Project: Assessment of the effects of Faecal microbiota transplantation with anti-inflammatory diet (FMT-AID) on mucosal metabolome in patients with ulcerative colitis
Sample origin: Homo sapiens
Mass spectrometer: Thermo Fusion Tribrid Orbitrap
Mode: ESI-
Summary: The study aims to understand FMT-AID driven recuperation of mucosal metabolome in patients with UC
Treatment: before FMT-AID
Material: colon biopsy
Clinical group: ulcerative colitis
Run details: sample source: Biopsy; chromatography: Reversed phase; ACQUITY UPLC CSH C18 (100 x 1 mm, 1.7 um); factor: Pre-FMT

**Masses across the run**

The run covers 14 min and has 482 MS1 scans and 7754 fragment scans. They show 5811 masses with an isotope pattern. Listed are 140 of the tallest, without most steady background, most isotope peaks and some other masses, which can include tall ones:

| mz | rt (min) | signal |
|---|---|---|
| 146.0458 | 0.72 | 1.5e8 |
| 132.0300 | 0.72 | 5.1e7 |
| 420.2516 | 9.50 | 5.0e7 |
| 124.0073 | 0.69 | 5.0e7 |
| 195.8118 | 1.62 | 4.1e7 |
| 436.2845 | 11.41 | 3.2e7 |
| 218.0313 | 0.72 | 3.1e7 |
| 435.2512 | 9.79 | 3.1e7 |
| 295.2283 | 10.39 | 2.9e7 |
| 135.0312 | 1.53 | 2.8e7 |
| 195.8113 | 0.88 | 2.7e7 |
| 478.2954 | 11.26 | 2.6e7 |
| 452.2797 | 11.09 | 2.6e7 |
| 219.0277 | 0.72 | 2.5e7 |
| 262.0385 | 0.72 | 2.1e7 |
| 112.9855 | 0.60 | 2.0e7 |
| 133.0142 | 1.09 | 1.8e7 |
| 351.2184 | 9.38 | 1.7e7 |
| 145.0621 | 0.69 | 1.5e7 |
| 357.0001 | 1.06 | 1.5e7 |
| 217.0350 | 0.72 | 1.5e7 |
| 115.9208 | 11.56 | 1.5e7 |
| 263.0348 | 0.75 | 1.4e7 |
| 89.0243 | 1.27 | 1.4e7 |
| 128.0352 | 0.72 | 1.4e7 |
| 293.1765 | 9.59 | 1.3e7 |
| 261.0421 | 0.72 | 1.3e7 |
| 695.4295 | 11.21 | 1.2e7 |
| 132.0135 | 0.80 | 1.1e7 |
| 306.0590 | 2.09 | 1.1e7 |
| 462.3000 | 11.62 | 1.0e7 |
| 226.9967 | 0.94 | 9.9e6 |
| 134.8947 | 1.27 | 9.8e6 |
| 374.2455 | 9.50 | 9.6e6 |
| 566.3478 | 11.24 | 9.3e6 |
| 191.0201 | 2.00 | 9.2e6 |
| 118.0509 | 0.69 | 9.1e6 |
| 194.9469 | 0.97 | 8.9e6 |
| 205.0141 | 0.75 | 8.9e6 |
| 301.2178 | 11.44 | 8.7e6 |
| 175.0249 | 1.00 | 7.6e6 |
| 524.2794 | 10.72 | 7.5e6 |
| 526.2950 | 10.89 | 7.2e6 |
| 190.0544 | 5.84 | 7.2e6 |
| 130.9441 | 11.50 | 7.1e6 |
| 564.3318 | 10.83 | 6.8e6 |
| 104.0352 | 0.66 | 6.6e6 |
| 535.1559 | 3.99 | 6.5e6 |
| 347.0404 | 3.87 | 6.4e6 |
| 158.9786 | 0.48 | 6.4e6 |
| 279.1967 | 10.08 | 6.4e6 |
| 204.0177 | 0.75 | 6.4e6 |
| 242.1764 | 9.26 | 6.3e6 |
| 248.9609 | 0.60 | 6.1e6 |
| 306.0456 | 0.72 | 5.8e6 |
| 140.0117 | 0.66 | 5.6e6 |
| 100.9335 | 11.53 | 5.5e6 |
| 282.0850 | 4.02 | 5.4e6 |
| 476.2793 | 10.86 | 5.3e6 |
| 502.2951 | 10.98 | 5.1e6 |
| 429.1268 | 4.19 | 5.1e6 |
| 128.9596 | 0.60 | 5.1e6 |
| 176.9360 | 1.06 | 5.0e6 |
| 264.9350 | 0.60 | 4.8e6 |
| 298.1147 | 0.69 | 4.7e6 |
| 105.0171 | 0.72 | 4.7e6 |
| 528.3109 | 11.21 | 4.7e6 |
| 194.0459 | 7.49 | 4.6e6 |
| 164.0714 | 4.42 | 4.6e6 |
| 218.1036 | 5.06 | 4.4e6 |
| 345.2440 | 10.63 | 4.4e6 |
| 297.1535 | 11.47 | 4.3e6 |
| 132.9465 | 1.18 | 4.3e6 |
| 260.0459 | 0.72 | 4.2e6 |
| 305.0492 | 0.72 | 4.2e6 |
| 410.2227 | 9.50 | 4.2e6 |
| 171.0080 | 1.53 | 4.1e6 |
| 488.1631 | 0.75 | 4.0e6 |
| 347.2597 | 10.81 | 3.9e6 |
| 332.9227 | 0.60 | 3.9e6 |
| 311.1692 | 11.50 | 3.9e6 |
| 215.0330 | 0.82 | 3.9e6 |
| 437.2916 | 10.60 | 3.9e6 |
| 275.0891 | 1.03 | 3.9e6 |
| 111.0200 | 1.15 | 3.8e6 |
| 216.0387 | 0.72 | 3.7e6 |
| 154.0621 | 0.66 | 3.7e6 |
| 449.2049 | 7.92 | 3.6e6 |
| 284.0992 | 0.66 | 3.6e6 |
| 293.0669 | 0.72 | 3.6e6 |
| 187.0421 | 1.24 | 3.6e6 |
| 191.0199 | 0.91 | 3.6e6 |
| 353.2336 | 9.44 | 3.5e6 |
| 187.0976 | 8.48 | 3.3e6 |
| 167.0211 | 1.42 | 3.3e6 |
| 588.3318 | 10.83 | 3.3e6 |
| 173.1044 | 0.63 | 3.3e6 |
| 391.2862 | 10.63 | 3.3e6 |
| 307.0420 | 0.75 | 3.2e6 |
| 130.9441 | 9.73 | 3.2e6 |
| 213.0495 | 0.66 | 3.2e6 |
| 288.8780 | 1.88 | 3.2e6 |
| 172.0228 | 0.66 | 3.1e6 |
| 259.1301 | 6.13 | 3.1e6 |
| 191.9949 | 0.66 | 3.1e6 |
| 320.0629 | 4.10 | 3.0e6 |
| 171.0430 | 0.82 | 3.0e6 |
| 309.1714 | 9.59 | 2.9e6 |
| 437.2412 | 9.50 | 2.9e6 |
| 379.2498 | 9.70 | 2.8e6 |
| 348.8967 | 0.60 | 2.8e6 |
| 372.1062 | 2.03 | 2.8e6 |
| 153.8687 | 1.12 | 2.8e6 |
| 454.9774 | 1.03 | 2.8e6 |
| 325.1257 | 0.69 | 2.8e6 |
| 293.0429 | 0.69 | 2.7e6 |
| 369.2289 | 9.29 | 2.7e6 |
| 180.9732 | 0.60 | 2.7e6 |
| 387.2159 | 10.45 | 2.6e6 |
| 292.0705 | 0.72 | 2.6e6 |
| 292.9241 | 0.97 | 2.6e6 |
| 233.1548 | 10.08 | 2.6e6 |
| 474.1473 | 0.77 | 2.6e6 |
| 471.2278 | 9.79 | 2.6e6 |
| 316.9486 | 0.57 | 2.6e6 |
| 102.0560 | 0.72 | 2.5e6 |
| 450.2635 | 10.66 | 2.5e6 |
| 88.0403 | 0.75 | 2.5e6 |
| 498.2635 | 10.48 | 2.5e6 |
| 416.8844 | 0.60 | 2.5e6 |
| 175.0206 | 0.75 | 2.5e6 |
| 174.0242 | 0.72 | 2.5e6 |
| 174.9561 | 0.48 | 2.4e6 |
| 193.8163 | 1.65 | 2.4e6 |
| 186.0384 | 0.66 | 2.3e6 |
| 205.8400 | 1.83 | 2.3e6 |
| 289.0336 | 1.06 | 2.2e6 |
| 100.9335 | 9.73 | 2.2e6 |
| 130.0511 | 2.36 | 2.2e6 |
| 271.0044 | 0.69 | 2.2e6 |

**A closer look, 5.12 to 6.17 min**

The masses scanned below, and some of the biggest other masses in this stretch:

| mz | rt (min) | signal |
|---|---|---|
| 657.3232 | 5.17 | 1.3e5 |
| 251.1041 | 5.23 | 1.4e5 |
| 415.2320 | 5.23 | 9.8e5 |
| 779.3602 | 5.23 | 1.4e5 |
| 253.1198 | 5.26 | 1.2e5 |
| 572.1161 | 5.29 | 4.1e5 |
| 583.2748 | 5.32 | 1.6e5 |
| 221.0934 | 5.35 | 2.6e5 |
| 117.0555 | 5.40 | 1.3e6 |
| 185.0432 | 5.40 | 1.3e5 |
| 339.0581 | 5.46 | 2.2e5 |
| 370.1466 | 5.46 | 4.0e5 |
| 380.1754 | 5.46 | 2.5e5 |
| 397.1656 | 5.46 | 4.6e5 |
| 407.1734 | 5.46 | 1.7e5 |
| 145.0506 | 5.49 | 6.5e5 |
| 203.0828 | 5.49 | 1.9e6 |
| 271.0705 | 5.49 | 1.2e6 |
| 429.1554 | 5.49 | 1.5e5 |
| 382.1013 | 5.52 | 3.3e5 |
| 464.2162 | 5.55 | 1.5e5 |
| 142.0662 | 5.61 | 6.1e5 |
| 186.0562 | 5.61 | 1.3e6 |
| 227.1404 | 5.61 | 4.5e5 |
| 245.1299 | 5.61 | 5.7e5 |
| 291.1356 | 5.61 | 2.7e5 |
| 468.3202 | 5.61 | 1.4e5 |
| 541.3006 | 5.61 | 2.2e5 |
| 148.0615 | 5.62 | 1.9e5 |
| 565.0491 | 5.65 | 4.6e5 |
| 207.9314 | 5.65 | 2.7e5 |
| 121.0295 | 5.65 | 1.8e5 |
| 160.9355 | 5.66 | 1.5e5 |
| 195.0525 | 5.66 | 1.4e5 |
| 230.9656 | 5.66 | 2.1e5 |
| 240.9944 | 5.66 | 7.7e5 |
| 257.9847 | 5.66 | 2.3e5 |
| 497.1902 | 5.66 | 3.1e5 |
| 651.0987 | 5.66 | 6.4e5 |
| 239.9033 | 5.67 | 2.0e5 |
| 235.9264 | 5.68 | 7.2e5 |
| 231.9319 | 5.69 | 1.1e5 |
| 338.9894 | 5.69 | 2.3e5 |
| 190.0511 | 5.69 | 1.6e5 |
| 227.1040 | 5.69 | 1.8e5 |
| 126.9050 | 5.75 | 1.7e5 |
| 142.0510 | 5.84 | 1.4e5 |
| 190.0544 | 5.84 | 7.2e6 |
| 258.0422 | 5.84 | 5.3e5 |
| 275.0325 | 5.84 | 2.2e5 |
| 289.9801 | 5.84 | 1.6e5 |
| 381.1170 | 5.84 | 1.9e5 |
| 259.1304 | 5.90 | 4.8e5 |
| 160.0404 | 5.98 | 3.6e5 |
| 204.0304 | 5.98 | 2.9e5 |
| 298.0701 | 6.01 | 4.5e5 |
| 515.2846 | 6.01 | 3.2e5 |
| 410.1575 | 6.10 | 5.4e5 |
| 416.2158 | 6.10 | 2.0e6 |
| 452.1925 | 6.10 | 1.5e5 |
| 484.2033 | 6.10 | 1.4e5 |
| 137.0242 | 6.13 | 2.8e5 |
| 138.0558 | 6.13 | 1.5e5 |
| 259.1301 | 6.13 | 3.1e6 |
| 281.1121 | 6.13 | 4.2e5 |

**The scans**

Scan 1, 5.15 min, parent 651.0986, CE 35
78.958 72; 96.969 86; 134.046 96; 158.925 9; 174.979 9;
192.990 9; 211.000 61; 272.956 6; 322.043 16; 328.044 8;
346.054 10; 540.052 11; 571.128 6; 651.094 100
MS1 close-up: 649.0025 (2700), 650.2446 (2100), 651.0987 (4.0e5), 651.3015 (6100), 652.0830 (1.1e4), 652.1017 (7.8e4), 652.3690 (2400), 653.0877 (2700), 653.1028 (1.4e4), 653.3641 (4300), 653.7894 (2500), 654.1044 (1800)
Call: Ion C19H25N8O14P2-, likely [M-H]- of C19H26N8O14P2; structure open.
Structure candidates for C19H26N8O14P2 [M-H]-, most likely first: Nc1ccn(C2OC(COP(=O)(O)OC3C(CO)OC(n4cnc5c(N)ncnc54)C3O)C(OP(=O)(O)O)C2O)c(=O)n1, p=0.17; Nc1ccn(C2OC(COP(=O)(O)OC3C(COP(=O)(O)O)OC(n4cnc5c(N)ncnc54)C3O)C(O)C2O)c(=O)n1, p=0.06; Nc1ccn(C2OC(CO)C(OP(=O)(O)OCC3OC(n4cnc5c(N)ncnc54)C(O)C3OP(=O)(O)O)C2O)c(=O)n1 (in silico), p=0.05; Nc1ccn(C2OC(COP(=O)(O)OC3C(CO)OC(n4cnc5c(N)ncnc54)C3OP(=O)(O)O)C(O)C2O)c(=O)n1, p=0.04; other, p=0.68
Peaks: 78.958 O3P-; 96.969 H2O4P-; 134.046 C5H4N5-; 174.979 C5H4O5P-; 192.990 C5H6O6P-; 211.000 C5H8O7P-; 540.052 C15H20N5O13P2-; 571.128 C19H24N8O11P- (loss of HPO3); 651.094 C19H25N8O14P2- precursor

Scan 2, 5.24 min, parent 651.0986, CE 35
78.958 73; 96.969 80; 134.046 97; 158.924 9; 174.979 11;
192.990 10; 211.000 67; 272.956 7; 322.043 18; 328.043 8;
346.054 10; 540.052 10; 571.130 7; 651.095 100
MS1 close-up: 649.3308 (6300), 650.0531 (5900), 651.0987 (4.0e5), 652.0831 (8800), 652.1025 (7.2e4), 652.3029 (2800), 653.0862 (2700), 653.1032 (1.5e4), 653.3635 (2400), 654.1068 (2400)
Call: Ion C19H25N8O14P2-, likely [M-H]- of C19H26N8O14P2; structure open.
Structure candidates for C19H26N8O14P2 [M-H]-, most likely first: Nc1ccn(C2OC(COP(=O)(O)OC3C(CO)OC(n4cnc5c(N)ncnc54)C3O)C(OP(=O)(O)O)C2O)c(=O)n1, p=0.17; Nc1ccn(C2OC(COP(=O)(O)OC3C(COP(=O)(O)O)OC(n4cnc5c(N)ncnc54)C3O)C(O)C2O)c(=O)n1, p=0.06; Nc1ccn(C2OC(CO)C(OP(=O)(O)OCC3OC(n4cnc5c(N)ncnc54)C(O)C3OP(=O)(O)O)C2O)c(=O)n1 (in silico), p=0.05; Nc1ccn(C2OC(COP(=O)(O)OC3C(CO)OC(n4cnc5c(N)ncnc54)C3OP(=O)(O)O)C(O)C2O)c(=O)n1, p=0.04; other, p=0.68
Peaks: 78.958 O3P-; 96.969 H2O4P-; 134.046 C5H4N5-; 174.979 C5H4O5P-; 192.990 C5H6O6P-; 211.000 C5H8O7P-; 540.052 C15H20N5O13P2-; 571.130 C19H24N8O11P- (loss of HPO3); 651.095 C19H25N8O14P2- precursor

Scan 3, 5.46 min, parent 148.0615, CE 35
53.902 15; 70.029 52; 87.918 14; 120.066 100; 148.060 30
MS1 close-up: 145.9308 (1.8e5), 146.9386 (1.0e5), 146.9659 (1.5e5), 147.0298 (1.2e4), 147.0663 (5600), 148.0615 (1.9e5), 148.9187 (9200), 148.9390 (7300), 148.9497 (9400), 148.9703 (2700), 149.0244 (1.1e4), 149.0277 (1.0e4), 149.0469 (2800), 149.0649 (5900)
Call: Best ion formula, uncertain: C5H10NO4-.
Peaks: 70.029 C3H4NO- (loss of C2H6O3); 120.066 C4H10NO3- (loss of CO); 148.060 C5H10NO4- precursor

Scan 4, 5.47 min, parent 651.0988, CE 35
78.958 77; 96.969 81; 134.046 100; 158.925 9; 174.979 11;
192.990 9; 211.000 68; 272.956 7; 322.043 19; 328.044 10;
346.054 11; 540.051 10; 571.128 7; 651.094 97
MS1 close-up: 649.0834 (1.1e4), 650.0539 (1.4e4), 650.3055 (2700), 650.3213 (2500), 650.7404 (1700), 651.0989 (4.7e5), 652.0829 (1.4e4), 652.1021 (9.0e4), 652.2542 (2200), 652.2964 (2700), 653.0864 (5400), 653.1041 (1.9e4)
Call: Ion C19H25N8O14P2-, likely [M-H]- of C19H26N8O14P2; structure open. Likely class: Pyrimidine nucleotides.
Structure candidates for C19H26N8O14P2 [M-H]-, most likely first: Nc1ccn(C2OC(COP(=O)(O)OC3C(CO)OC(n4cnc5c(N)ncnc54)C3O)C(OP(=O)(O)O)C2O)c(=O)n1, p=0.17; Nc1ccn(C2OC(COP(=O)(O)OC3C(COP(=O)(O)O)OC(n4cnc5c(N)ncnc54)C3O)C(O)C2O)c(=O)n1, p=0.06; Nc1ccn(C2OC(CO)C(OP(=O)(O)OCC3OC(n4cnc5c(N)ncnc54)C(O)C3OP(=O)(O)O)C2O)c(=O)n1 (in silico), p=0.05; Nc1ccn(C2OC(COP(=O)(O)OC3C(CO)OC(n4cnc5c(N)ncnc54)C3OP(=O)(O)O)C(O)C2O)c(=O)n1, p=0.04; other, p=0.68
Peaks: 78.958 O3P-; 96.969 H2O4P-; 134.046 C5H4N5-; 174.979 C5H4O5P-; 192.990 C5H6O6P-; 211.000 C5H8O7P-; 571.128 C19H24N8O11P- (loss of HPO3); 651.094 C19H25N8O14P2- precursor

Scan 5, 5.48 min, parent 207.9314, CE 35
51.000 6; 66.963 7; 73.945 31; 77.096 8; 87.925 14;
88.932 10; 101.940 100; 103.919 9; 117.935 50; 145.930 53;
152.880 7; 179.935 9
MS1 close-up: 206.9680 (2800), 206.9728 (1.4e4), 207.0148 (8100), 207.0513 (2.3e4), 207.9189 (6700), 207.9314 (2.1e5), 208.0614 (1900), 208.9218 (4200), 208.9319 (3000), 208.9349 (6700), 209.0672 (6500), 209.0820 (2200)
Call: Reads as inorganic or metal-containing ion.

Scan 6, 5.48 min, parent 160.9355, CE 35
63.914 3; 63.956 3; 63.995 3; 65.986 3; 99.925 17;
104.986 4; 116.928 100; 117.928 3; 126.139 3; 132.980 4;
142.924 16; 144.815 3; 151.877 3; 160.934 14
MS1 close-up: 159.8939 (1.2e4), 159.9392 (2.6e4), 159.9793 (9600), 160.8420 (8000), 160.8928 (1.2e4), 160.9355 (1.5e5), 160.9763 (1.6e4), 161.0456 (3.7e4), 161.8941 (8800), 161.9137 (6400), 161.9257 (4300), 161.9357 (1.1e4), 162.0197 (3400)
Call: Reads as inorganic or metal-containing ion.

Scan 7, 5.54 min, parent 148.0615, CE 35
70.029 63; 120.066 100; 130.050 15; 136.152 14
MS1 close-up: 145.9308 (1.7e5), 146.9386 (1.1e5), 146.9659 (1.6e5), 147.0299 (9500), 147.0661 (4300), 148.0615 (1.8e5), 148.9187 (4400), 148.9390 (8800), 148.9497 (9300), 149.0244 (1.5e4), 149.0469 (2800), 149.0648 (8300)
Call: Best ion formula, uncertain: C5H10NO4-.
Structure candidates for C5H11NO4 [M-H]-, most likely first: N-[1,3-dihydroxy-2-(hydroxymethyl)propan-2-yl]formamide, O=CNC(CO)(CO)CO, p=0.36; N-(2,3,4-trihydroxybutyl)formamide, O=CNCC(O)C(O)CO, p=0.10; N-(1,3,4-trihydroxybutan-2-yl)formamide, O=CNC(CO)C(O)CO, p=0.04; other, p=0.50
Peaks: 70.029 C3H4NO- (loss of C2H6O3); 120.066 C4H10NO3- (loss of CO); 130.050 C5H8NO3- (loss of H2O)

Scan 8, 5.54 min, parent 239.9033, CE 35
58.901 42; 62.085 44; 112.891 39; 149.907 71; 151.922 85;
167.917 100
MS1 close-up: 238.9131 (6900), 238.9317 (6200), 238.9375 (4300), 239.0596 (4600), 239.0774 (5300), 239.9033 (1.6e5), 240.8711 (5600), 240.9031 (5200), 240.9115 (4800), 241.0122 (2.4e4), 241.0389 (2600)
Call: Probably not a sample metabolite as such: iron adduct ion, FeC3H4O7S-.

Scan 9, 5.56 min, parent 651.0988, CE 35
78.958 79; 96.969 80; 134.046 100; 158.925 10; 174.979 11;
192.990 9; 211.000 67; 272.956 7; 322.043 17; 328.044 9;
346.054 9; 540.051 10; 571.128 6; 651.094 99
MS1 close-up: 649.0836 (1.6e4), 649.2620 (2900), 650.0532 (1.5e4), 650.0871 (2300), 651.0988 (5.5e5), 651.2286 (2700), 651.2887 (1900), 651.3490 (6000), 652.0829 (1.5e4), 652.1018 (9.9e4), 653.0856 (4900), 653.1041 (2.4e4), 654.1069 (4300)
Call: Ion C19H25N8O14P2-, likely [M-H]- of C19H26N8O14P2; structure open. Likely class: Pyrimidine nucleotides.
Structure candidates for C19H26N8O14P2 [M-H]-, most likely first: Nc1ccn(C2OC(COP(=O)(O)OC3C(CO)OC(n4cnc5c(N)ncnc54)C3O)C(OP(=O)(O)O)C2O)c(=O)n1, p=0.17; Nc1ccn(C2OC(COP(=O)(O)OC3C(COP(=O)(O)O)OC(n4cnc5c(N)ncnc54)C3O)C(O)C2O)c(=O)n1, p=0.06; Nc1ccn(C2OC(CO)C(OP(=O)(O)OCC3OC(n4cnc5c(N)ncnc54)C(O)C3OP(=O)(O)O)C2O)c(=O)n1 (in silico), p=0.05; Nc1ccn(C2OC(COP(=O)(O)OC3C(CO)OC(n4cnc5c(N)ncnc54)C3OP(=O)(O)O)C(O)C2O)c(=O)n1, p=0.04; other, p=0.68
Peaks: 78.958 O3P-; 96.969 H2O4P-; 134.046 C5H4N5-; 174.979 C5H4O5P-; 192.990 C5H6O6P-; 211.000 C5H8O7P-; 571.128 C19H24N8O11P- (loss of HPO3); 651.094 C19H25N8O14P2- precursor

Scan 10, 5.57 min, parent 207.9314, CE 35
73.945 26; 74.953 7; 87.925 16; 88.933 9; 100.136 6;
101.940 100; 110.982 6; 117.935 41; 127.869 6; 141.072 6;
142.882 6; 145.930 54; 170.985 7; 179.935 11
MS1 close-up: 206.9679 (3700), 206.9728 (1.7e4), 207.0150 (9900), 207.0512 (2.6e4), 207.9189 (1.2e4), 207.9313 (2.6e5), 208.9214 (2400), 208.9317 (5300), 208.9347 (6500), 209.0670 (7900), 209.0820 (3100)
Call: Reads as inorganic or metal-containing ion.

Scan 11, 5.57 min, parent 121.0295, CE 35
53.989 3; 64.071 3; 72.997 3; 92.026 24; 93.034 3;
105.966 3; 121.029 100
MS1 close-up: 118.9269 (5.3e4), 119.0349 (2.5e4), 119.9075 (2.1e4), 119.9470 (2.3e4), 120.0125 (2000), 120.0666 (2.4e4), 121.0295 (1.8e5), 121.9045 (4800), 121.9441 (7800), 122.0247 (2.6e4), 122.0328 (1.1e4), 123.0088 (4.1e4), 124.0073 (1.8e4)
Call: Tentatively 4-hydroxybenzaldehyde, O=Cc1ccc(O)cc1 (C7H6O2, [M-H]-).
Structure candidates for C7H6O2 [M-H]-, most likely first: 4-hydroxybenzaldehyde, O=Cc1ccc(O)cc1, p=0.56; 3-Hydroxybenzaldehyde, O=Cc1cccc(O)c1, p=0.12; 2-Hydroxybenzaldehyde, O=Cc1ccccc1O, p=0.08; other, p=0.24
Peaks: 92.026 C6H4O-•; 93.034 C6H5O- (loss of CO); 121.029 C7H5O2- precursor

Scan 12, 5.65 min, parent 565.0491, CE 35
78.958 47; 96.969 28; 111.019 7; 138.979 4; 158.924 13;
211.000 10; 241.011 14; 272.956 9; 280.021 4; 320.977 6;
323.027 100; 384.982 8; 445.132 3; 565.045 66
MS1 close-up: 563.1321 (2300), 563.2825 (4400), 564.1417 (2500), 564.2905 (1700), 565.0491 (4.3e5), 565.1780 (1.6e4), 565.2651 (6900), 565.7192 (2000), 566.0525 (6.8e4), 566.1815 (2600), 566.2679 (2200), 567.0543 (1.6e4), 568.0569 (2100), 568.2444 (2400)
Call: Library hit: Uridine diphosphate glucose; C15H24N2O17P2; [M-H]-; O=c1nc(O)ccn1C1OC(COP(=O)(O)OP(=O)(O)OC2OC(CO)C(O)C(O)C2O)C(O)C1O. A positional isomer or stereoisomer could give the same spectrum.
Peaks: 78.958 O3P-; 96.969 H2O4P-; 111.019 C4H3N2O2-; 138.979 C2H4O5P-; 211.000 C5H8O7P-; 241.011 C6H10O8P-; 280.021 C8H11NO8P-; 320.977 C6H11O11P2-; 323.027 C9H12N2O9P-; 384.982 C9H11N2O11P2-; 565.045 C15H23N2O17P2- precursor

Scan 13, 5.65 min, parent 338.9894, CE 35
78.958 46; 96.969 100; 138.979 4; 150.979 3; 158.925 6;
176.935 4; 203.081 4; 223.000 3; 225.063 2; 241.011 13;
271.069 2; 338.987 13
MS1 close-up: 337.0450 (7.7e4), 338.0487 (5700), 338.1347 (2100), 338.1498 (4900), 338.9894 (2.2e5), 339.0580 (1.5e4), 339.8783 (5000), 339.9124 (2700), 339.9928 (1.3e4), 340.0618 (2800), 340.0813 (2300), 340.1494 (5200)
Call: Ion C6H13O12P2-, likely [M-H]- of C6H14O12P2; structure open. Likely class: Organooxygen compounds.
Peaks: 78.958 O3P-; 96.969 H2O4P-; 241.011 C6H10O8P- (loss of H3PO4); 338.987 C6H13O12P2- precursor

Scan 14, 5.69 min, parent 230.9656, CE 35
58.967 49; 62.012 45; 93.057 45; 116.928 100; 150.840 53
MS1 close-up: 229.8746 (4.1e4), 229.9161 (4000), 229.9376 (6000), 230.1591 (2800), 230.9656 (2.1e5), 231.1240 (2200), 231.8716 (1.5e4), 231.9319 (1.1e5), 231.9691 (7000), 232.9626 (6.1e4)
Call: Reads as inorganic or metal-containing ion.

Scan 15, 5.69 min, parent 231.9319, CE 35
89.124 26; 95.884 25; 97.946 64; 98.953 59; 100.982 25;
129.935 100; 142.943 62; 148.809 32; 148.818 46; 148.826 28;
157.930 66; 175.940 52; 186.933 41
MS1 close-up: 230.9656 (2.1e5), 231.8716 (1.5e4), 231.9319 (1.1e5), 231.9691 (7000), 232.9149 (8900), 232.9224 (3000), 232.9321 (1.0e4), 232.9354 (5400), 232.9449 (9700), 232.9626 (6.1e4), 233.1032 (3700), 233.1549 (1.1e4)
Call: Reads as inorganic or metal-containing ion.

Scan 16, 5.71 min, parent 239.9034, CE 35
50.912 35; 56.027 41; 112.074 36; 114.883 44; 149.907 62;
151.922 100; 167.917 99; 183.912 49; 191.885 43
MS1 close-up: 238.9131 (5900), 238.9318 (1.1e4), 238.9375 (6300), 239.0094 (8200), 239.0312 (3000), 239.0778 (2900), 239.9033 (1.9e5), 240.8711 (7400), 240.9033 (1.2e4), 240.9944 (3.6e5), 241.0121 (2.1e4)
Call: Reads as inorganic or metal-containing ion.

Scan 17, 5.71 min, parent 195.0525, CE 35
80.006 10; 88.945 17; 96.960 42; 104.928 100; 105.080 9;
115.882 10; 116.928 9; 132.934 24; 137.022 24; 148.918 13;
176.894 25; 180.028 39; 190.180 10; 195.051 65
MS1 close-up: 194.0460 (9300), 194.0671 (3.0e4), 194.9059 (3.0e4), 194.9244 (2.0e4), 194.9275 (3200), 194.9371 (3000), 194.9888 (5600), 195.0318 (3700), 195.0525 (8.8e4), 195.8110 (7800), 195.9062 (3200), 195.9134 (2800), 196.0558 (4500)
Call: Best ion formula, uncertain: C7H7N4O3-. A better scan would help confirm this. Much of the strong signal is not assigned to this ion.

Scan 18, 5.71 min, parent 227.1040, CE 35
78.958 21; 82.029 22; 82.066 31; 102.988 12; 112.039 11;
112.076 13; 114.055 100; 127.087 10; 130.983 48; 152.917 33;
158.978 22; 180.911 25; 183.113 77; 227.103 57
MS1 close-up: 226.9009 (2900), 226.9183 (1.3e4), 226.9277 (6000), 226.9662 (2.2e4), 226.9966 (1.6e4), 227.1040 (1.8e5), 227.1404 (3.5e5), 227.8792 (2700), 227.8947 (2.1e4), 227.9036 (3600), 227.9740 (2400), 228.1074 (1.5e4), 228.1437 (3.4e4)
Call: Ion C10H15N2O4-, likely [M-H]- of C10H16N2O4; structure open. Likely class: Carboxylic acids and derivatives.
Structure candidates for C10H16N2O4 [M-H]-, most likely first: Hydroxyprolyl-Proline, O=C(O)C1CCCN1C(=O)C1CC(O)CN1, p=0.08; Pyroglutamylvaline, CC(C)C(NC(=O)C1CCC(=O)N1)C(=O)O, p=0.04; other, p=0.88
Peaks: 82.029 C4H4NO-; 82.066 C5H8N-; 112.039 C5H6NO2-; 112.076 C6H10NO-; 114.055 C5H8NO2-; 127.087 C6H11N2O-; 183.113 C9H15N2O2- (loss of CO2); 227.103 C10H15N2O4- precursor

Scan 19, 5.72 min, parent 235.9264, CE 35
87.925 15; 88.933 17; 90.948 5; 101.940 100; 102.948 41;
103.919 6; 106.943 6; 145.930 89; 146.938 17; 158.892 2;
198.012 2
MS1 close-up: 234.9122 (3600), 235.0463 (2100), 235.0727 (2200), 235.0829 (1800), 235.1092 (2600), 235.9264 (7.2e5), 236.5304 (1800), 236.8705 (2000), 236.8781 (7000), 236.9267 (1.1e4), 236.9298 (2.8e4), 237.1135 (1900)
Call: Reads as inorganic or metal-containing ion.

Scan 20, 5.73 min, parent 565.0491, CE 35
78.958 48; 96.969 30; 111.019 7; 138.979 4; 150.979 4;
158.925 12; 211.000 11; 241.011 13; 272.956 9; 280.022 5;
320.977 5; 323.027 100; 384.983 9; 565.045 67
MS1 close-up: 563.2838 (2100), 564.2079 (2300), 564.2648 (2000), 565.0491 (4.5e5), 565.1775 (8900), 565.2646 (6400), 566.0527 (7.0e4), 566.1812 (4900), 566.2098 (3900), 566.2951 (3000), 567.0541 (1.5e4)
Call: [M-H]- of Uridine diphosphate glucose (C15H24N2O17P2); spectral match. O=c1nc(O)ccn1C1OC(COP(=O)(O)OP(=O)(O)OC2OC(CO)C(O)C(O)C2O)C(O)C1O Regioisomers cannot be ruled out by MS2. (Pyrimidine nucleotides).
Peaks: 78.958 O3P-; 96.969 H2O4P-; 111.019 C4H3N2O2-; 138.979 C2H4O5P-; 150.979 C3H4O5P-; 211.000 C5H8O7P-; 241.011 C6H10O8P-; 280.022 C8H11NO8P-; 320.977 C6H11O11P2-; 384.983 C9H11N2O11P2-; 565.045 C15H23N2O17P2- precursor

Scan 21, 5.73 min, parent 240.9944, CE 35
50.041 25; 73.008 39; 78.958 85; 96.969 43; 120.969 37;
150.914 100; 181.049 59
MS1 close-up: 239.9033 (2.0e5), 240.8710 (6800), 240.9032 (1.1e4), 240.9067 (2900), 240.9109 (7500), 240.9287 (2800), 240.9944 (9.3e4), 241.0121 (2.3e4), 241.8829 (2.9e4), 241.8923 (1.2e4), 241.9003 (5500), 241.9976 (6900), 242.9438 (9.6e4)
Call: Best ion formula, uncertain: C6H10O6PS-.
Peaks: 78.958 O3P-; 96.969 H2O4P-; 120.969 C2H2O4P-

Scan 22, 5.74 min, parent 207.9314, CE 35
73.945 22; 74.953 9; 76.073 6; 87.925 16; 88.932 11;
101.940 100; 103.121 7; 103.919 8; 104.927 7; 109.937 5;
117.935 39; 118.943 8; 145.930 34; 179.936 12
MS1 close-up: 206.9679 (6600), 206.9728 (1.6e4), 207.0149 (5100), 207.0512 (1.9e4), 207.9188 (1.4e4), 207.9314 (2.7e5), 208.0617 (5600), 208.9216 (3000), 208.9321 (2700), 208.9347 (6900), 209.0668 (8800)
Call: Reads as inorganic or metal-containing ion.

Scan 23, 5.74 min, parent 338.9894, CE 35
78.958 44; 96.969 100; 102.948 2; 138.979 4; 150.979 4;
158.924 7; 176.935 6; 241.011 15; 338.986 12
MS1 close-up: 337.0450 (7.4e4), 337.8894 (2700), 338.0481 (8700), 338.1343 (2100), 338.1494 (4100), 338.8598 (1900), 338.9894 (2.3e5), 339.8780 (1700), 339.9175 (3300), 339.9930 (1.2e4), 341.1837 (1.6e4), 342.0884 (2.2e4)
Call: Ion C6H13O12P2-, likely [M-H]- of C6H14O12P2; structure open. Likely class: Organooxygen compounds.
Peaks: 78.958 O3P-; 96.969 H2O4P-; 150.979 C3H4O5P-; 241.011 C6H10O8P- (loss of H3PO4); 338.986 C6H13O12P2- precursor

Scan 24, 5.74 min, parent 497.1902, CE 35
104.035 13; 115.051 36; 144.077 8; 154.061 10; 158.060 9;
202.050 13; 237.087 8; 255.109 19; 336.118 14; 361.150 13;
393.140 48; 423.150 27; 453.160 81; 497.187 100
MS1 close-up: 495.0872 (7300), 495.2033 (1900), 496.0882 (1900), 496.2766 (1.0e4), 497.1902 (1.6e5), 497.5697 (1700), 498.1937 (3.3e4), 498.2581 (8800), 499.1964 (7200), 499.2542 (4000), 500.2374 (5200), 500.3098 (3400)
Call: Candidate ion formulas, none certain: C21H29N4O10- 0.49.

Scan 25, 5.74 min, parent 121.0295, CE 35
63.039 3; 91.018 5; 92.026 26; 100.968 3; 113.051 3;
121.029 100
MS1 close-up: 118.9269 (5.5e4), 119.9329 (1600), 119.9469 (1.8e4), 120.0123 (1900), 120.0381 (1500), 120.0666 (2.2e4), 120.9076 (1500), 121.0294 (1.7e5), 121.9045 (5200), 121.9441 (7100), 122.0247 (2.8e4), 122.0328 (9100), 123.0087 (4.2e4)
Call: Tentatively 4-hydroxybenzaldehyde, O=Cc1ccc(O)cc1 or a related isomer (C7H6O2, [M-H]-). Likely class: Organooxygen compounds.
Structure candidates for C7H6O2 [M-H]-, most likely first: 4-hydroxybenzaldehyde, O=Cc1ccc(O)cc1, p=0.48; 2-Hydroxybenzaldehyde, O=Cc1ccccc1O, p=0.09; 3-Hydroxybenzaldehyde, O=Cc1cccc(O)c1, p=0.07; other, p=0.36
Peaks: 92.026 C6H4O-•; 121.029 C7H5O2- precursor

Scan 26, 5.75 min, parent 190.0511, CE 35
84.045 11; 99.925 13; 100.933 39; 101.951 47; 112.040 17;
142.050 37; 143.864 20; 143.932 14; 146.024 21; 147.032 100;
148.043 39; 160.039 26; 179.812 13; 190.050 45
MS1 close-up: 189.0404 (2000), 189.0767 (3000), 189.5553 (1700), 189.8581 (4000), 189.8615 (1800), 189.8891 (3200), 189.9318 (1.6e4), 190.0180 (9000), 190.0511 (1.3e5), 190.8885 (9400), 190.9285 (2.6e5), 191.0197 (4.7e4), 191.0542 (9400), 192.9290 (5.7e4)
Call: Best ion formula, uncertain: C10H8NO3-.

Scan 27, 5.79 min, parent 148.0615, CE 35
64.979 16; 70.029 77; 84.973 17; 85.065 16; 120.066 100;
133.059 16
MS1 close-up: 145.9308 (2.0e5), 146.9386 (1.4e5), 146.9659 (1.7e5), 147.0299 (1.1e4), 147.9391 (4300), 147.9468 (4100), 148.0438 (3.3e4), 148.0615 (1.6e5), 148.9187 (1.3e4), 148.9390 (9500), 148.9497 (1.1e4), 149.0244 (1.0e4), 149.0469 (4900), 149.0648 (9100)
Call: Best ion formula, uncertain: C5H10NO4-.
Peaks: 70.029 C3H4NO- (loss of C2H6O3); 120.066 C4H10NO3- (loss of CO)

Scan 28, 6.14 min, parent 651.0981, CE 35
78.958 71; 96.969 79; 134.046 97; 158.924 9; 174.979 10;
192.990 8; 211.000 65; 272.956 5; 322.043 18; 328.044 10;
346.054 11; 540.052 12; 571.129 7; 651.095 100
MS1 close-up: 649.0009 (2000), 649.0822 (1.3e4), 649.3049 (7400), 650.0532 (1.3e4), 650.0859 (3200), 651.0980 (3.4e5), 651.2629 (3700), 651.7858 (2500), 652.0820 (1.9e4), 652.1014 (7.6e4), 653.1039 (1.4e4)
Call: Ion C19H25N8O14P2-, likely [M-H]- of C19H26N8O14P2; structure open. Likely class: Pyrimidine nucleotides.
Structure candidates for C19H26N8O14P2 [M-H]-, most likely first: Nc1ccn(C2OC(COP(=O)(O)OC3C(CO)OC(n4cnc5c(N)ncnc54)C3O)C(OP(=O)(O)O)C2O)c(=O)n1, p=0.17; Nc1ccn(C2OC(COP(=O)(O)OC3C(COP(=O)(O)O)OC(n4cnc5c(N)ncnc54)C3O)C(O)C2O)c(=O)n1, p=0.06; Nc1ccn(C2OC(CO)C(OP(=O)(O)OCC3OC(n4cnc5c(N)ncnc54)C(O)C3OP(=O)(O)O)C2O)c(=O)n1 (in silico), p=0.05; Nc1ccn(C2OC(COP(=O)(O)OC3C(CO)OC(n4cnc5c(N)ncnc54)C3OP(=O)(O)O)C(O)C2O)c(=O)n1, p=0.04; other, p=0.68
Peaks: 78.958 O3P-; 96.969 H2O4P-; 134.046 C5H4N5-; 174.979 C5H4O5P-; 192.990 C5H6O6P-; 211.000 C5H8O7P-; 571.129 C19H24N8O11P- (loss of HPO3); 651.095 C19H25N8O14P2- precursor

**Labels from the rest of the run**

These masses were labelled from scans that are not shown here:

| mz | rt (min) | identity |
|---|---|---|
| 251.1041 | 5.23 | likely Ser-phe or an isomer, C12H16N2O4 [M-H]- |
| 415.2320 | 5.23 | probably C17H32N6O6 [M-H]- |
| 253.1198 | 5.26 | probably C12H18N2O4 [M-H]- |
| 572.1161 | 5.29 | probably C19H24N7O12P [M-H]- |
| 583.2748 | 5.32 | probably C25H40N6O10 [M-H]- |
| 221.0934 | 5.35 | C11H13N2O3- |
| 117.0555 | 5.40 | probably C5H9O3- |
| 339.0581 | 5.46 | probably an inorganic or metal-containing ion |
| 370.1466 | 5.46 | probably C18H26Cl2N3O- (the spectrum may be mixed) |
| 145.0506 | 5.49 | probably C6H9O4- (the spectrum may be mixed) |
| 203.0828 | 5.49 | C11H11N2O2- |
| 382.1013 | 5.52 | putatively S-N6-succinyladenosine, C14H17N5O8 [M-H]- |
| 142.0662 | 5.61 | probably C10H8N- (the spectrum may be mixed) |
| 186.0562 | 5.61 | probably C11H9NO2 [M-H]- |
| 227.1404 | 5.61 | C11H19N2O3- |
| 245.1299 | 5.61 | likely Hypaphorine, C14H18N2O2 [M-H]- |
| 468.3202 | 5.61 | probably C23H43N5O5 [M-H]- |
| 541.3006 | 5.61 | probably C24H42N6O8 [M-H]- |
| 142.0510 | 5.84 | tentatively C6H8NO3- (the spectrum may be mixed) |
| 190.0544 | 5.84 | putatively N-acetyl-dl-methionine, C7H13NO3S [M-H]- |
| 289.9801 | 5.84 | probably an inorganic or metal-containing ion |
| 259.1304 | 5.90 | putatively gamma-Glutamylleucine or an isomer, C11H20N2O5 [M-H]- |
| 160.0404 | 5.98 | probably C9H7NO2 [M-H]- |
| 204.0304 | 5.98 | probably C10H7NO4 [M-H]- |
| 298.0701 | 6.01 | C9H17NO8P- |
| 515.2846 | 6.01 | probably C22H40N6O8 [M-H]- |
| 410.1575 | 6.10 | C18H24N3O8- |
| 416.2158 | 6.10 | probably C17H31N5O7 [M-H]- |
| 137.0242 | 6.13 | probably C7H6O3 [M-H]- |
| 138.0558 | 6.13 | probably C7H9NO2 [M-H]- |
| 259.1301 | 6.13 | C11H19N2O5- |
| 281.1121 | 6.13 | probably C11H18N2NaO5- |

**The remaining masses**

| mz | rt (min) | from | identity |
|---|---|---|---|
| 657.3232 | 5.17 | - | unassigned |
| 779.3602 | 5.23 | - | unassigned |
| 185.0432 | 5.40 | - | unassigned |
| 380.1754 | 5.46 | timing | probably [M+HCOO]- of the molecule that gives 370.1466 (C18H26ClN3O) |
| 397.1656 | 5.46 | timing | probably [M+NO3]- of the molecule that gives 370.1466 (C18H26ClN3O) |
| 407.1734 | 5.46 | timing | probably [2M-H]- of the molecule that gives 203.0828 (C11H12N2O2) |
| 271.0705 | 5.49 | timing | probably [M-H+HCOONa]- of the molecule that gives 203.0828 (C11H12N2O2) |
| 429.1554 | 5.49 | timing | probably [2M+Na-2H]- of the molecule that gives 203.0828 (C11H12N2O2) |
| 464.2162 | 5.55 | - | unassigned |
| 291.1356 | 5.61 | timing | probably [M+HCOO]- of the molecule that gives 245.1299 (likely Hypaphorine) |
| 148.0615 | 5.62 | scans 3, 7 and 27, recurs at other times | tentatively C5H10NO4- (perhaps background, or a peak's tail) |
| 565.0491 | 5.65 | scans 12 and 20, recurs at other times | putatively Uridine diphosphate glucose or an isomer, C15H24N2O17P2 [M-H]- (perhaps background, or a peak's tail) |
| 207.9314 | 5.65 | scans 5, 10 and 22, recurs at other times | probably an inorganic or metal-containing ion (perhaps background, or a peak's tail) |
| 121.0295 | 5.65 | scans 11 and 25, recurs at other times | tentatively 4-hydroxybenzaldehyde, C7H6O2 [M-H]- (perhaps background, or a peak's tail) |
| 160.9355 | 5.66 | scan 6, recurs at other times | probably an inorganic or metal-containing ion (perhaps background, or a peak's tail) |
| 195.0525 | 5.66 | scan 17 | tentatively C7H7N4O3- (the spectrum may be mixed) |
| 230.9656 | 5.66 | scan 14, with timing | probably [M+Cl]- of the molecule that gives 240.9944 (tentatively C5H9O4PS) |
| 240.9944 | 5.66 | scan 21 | tentatively C6H10O6PS-, which with 230.9656 and 257.9847 fits [M+HCOO]- of C5H9O4PS |
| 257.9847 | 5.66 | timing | probably [M+NO3]- of the molecule that gives 240.9944 (tentatively C5H9O4PS) |
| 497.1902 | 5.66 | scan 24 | unassigned |
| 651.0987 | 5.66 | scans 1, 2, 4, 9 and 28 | probably C19H26N8O14P2 [M-H]- |
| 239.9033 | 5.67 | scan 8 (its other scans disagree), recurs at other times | probably an iron adduct ion (perhaps background, or a peak's tail) |
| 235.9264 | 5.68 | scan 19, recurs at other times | probably an inorganic or metal-containing ion (perhaps background, or a peak's tail) |
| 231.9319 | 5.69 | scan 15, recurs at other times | probably an inorganic or metal-containing ion (perhaps background, or a peak's tail) |
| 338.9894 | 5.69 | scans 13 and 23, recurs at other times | probably C6H14O12P2 [M-H]- (perhaps background, or a peak's tail) |
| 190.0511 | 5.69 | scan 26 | tentatively C10H8NO3- |
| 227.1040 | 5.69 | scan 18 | probably C10H16N2O4 [M-H]- |
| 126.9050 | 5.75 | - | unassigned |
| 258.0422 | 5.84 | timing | probably [M-H+HCOONa]- of the molecule that gives 190.0544 (putatively N-acetyl-dl-methionine) |
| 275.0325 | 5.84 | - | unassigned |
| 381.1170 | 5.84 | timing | probably [2M-H]- of the molecule that gives 190.0544 (putatively N-acetyl-dl-methionine) |
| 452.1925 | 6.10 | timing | probably [M+Cl]- of the molecule that gives 416.2158 (C17H31N5O7) |
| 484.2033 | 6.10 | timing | probably [M-H+HCOONa]- of the molecule that gives 416.2158 (C17H31N5O7) |

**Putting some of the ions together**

- At 5.46 min, 3 masses probably come from one molecule, C18H26ClN3O: 370.1466 [M+Cl]-, 380.1754 [M+HCOO]- and 397.1656 [M+NO3]-.
- At 5.49 min, 4 masses probably come from one molecule, C11H12N2O2: 203.0828 [M-H]-, 271.0705 [M-H+HCOONa]-, 407.1734 [2M-H]- and 429.1554 [2M+Na-2H]-.
- At 5.61 min, 2 masses probably come from one molecule, likely Hypaphorine (C14H18N2O2): 245.1299 [M-H]- and 291.1356 [M+HCOO]-.
- At 5.66 min, 3 masses probably come from one molecule, C5H9O4PS: 240.9944 [M+HCOO]-, 230.9656 [M+Cl]- and 257.9847 [M+NO3]-.
- At 5.84 min, 3 masses probably come from one molecule, putatively N-acetyl-dl-methionine (C7H13NO3S): 190.0544 [M-H]-, 258.0422 [M-H+HCOONa]- and 381.1170 [2M-H]-.
- At 6.10 min, 3 masses probably come from one molecule, C17H31N5O7: 416.2158 [M-H]-, 452.1925 [M+Cl]- and 484.2033 [M-H+HCOONa]-.